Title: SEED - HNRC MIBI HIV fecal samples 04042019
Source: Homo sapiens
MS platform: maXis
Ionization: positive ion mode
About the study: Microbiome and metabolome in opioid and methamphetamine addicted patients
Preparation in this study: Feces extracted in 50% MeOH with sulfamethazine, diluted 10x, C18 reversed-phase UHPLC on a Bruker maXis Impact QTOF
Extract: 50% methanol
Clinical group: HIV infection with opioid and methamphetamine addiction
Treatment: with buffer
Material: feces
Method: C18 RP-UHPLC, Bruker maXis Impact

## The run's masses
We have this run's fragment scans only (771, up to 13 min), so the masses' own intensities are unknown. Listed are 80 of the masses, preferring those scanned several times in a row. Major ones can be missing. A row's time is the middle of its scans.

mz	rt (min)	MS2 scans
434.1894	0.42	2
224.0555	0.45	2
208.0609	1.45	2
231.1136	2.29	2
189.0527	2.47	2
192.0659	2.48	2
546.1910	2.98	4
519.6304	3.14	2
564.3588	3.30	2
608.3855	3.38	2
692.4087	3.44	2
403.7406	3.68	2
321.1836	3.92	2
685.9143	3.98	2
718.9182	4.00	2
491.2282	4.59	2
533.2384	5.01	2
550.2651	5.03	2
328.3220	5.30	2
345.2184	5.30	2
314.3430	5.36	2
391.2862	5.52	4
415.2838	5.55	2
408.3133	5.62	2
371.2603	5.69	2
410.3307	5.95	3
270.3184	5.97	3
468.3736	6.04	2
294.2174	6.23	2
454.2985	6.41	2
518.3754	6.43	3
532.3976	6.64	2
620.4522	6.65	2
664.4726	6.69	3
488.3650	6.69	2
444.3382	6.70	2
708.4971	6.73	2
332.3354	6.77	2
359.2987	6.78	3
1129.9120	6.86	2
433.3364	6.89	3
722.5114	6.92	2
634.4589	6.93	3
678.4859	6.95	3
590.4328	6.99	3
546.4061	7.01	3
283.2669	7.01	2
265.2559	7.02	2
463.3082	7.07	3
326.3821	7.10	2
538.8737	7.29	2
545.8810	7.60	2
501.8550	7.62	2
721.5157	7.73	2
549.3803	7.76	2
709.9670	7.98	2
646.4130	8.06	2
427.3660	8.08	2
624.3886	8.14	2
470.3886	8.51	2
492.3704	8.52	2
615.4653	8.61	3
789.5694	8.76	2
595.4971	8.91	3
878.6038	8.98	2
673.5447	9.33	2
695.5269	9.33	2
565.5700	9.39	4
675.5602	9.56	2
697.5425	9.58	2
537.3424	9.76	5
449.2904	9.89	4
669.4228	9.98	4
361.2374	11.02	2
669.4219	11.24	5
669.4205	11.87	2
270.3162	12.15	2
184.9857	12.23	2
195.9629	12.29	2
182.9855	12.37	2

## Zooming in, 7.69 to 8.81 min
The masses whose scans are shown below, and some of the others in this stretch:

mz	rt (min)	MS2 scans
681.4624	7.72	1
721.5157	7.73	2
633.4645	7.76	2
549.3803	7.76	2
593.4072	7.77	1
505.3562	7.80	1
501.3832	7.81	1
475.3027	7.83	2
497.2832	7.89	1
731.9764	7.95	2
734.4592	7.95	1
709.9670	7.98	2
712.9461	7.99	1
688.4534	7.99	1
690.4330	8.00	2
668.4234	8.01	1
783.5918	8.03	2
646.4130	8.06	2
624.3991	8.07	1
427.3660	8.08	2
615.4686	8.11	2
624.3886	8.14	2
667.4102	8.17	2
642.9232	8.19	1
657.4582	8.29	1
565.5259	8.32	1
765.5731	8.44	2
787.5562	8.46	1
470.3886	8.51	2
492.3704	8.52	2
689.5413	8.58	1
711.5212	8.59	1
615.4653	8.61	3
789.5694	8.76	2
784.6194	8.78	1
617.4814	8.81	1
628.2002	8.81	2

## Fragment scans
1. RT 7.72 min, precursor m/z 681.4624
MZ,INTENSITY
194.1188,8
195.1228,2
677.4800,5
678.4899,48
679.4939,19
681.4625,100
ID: Best ion formula, uncertain: C36H66NaO10+. Another ion of the same compound would help confirm this.

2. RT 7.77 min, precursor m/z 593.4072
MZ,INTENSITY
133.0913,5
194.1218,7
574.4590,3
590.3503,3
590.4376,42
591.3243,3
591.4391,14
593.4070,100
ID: Best ion formula, uncertain: C32H58NaO8+. This scan alone may not settle the call.

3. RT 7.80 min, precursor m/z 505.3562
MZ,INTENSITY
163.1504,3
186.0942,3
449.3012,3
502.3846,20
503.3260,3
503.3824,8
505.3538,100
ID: Best ion formula, uncertain: C28H50NaO6+. This scan alone may not settle the call.

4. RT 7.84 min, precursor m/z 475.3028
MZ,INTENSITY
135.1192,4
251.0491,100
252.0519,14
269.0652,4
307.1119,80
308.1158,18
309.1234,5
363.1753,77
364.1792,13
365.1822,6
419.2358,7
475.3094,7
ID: C28H44O4P+; most likely C28H43O4P as [M+H]+. No structure assigned. (p = 0.90). Likely class: Organic phosphoric acids and derivatives.
Peak formulas, by exact mass:
- 419.2358 C24H36O4P+ loss of C4H8
- 363.1753 C20H28O4P+
- 307.1119 C16H20O4P+

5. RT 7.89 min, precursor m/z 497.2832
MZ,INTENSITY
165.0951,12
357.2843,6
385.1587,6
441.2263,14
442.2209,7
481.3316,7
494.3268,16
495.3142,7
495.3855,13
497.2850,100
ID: Appears at about the same time as scan 4, and the two masses fit one molecule, C28H43O4P, as [M+H]+ there and [M+Na]+ here. Going by this scan only: Best ion formula, uncertain: C32H37N2O3+. This scan alone may not settle the call.

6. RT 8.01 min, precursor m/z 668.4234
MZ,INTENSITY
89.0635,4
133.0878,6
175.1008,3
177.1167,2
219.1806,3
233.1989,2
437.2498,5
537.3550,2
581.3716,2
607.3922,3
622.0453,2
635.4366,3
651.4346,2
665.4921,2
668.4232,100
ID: Best ion formula, uncertain: C36H62NO8S+. This scan alone may not settle the call. (p = 0.70).
Peak formulas, by exact mass:
- 668.4232 C36H62NO8S+ (precursor)
- 537.3550 C34H49O5+

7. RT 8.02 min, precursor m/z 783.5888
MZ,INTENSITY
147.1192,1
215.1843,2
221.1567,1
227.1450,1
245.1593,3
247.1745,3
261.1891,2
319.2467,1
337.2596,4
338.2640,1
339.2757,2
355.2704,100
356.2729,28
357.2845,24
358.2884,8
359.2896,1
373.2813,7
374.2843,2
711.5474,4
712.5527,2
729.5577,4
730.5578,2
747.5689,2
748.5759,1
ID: Best ion formula, uncertain: C48H79O8+. Some main peaks are unassigned, so the spectrum may be mixed.

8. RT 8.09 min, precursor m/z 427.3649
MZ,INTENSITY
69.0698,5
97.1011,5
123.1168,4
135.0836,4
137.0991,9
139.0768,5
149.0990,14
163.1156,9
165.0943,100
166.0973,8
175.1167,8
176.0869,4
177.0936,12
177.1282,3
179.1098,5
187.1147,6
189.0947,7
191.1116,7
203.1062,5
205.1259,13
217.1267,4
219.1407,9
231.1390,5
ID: By mass alone: 97.1011 C7H13+, 69.0698 C5H9+.

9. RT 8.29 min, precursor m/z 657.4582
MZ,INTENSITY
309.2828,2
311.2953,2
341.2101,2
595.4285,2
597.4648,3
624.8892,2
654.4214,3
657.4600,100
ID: The ion is C34H66NaO10+. Another ion of the same compound would help confirm this.

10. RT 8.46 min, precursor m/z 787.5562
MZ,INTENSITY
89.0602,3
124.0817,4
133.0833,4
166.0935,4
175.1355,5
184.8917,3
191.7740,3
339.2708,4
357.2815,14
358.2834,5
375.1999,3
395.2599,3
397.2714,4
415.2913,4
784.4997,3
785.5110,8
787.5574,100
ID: Best ion formula, uncertain: C48H76NaO7+. Another ion of the same compound would help confirm this.

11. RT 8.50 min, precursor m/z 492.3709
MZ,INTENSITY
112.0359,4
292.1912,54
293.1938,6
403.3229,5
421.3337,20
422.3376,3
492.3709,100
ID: Best ion formula, uncertain: C27H51NNaO5+. (p = 0.74). Likely class: Carboxylic acids and derivatives. This scan alone may not settle the call.
Peak formulas, by exact mass:
- 492.3709 C27H51NNaO5+ (precursor)
- 292.1912 C15H27NNaO3+

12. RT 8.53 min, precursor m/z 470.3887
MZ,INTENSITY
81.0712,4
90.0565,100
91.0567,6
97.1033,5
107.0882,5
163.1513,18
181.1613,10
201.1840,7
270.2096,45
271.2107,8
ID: C27H52NO5+; most likely C27H51NO5 as [M+H]+. No structure assigned. (p = 0.95). Likely class: Carboxylic acids and derivatives.
Peak formulas, by exact mass:
- 270.2096 C15H28NO3+
- 201.1840 C12H25O2+
- 90.0565 C3H8NO2+
- 81.0712 C6H9+

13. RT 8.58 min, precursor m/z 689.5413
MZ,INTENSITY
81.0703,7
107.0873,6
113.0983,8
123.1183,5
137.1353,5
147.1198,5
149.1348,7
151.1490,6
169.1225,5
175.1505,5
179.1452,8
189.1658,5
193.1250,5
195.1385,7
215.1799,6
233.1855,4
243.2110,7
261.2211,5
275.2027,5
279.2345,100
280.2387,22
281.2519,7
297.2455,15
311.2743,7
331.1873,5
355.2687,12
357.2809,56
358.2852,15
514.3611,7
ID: By mass alone: 151.1490 C11H19+, 81.0703 C6H9+.

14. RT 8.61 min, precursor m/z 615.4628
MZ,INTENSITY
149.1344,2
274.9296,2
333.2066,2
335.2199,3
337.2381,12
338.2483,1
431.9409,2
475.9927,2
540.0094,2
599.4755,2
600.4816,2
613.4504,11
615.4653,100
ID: C36H64NaO6+; most likely C36H64O6 as [M+Na]+. No structure assigned.

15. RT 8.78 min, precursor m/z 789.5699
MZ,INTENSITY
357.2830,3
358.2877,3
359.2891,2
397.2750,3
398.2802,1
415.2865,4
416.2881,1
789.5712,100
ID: Best ion formula, uncertain: C48H78NaO7+. (p = 0.62).
Peak formulas, by exact mass:
- 789.5712 C48H78NaO7+ (precursor)
- 357.2830 C24H37O2+

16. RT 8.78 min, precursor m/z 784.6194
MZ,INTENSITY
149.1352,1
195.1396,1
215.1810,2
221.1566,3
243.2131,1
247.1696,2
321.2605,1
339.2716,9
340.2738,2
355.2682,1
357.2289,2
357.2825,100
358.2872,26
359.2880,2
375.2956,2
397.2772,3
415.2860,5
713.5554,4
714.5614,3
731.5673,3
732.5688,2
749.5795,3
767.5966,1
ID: C48H82NO7+; most likely C48H78O7 as [M+NH4]+. No structure assigned. (p = 0.91). Likely class: Steroids and steroid derivatives.
Candidates for C48H78O7 [M+NH4]+, with the chance of each:
- CC(CCC(=O)OC1CCC2(C)C(C1)CC(O)C1C2CCC2(C)C(C(C)CCC(=O)O)CCC12)C1CCC2C3C(O)CC4CC(O)CCC4(C)C3CCC12C (18%)
- CC(CCC(=O)OC(=O)CCC(C)C1CCC2C3C(O)CC4CC(O)CCC4(C)C3CCC12C)C1CCC2C3C(O)CC4CC(O)CCC4(C)C3CCC12C (16%)
- CC(CCC(=O)O)C1CCC2C3C(O)CC4CC(OC(=O)CCC(C)C5CCC6C7CCC8CC(O)CCC8(C)C7CC(O)C56C)CCC4(C)C3CCC12C (16%)
- CC(CCC(=O)OC1CCC2(C)C(CCC3C2CC(O)C2(C)C(C(C)CCC(=O)O)CCC32)C1)C1CCC2C3C(O)CC4CC(O)CCC4(C)C3CCC12C (5%)
- CC(CCC(=O)OC1CC2CC(O)CCC2(C)C2CCC3(C)C(C(C)CCC(=O)O)CCC3C12)C1CCC2C3C(O)CC4CC(O)CCC4(C)C3CCC12C (4%)
- other (41%)
Peak formulas, by exact mass:
- 415.2860 C26H39O4+
- 357.2825 C24H37O2+
- 339.2716 C24H35O+

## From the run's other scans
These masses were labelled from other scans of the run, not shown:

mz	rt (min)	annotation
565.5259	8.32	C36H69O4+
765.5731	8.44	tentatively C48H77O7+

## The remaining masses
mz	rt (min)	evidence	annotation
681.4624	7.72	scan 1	tentatively C36H66NaO10+
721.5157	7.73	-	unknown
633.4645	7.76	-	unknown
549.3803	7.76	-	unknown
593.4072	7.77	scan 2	tentatively C32H58NaO8+
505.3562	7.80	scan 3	tentatively C28H50NaO6+
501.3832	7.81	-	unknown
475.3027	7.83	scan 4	probably C28H43O4P [M+H]+
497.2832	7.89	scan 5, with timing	tentatively C32H37N2O3+, though it may just be [M+Na]+ of the molecule that gives 475.3027 (C28H43O4P)
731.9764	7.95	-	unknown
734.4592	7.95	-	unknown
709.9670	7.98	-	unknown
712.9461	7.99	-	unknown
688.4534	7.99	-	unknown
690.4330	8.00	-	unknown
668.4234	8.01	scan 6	tentatively C36H62NO8S+
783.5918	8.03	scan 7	tentatively C48H79O8+ (the spectrum may be mixed)
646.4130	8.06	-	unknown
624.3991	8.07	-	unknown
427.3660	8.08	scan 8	unknown
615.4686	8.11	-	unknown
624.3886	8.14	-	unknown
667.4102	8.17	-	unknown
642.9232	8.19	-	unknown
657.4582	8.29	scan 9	probably C34H66NaO10+
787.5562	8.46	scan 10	tentatively C48H76NaO7+
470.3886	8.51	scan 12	probably C27H51NO5 [M+H]+
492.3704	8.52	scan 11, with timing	probably [M+Na]+ of the molecule that gives 470.3886 (C27H51NO5)
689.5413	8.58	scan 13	unknown
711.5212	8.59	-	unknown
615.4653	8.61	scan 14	probably C36H64O6 [M+Na]+
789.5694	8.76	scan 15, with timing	probably [M+Na]+ of the molecule that gives 784.6194 (C48H78O7)
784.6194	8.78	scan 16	probably C48H78O7 [M+NH4]+
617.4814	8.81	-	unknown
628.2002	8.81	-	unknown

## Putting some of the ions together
- At 8.51 min, 2 masses probably come from one molecule, C27H51NO5: 470.3886 [M+H]+ and 492.3704 [M+Na]+.
- At 8.78 min, 2 masses probably come from one molecule, C48H78O7: 784.6194 [M+NH4]+ and 789.5694 [M+Na]+.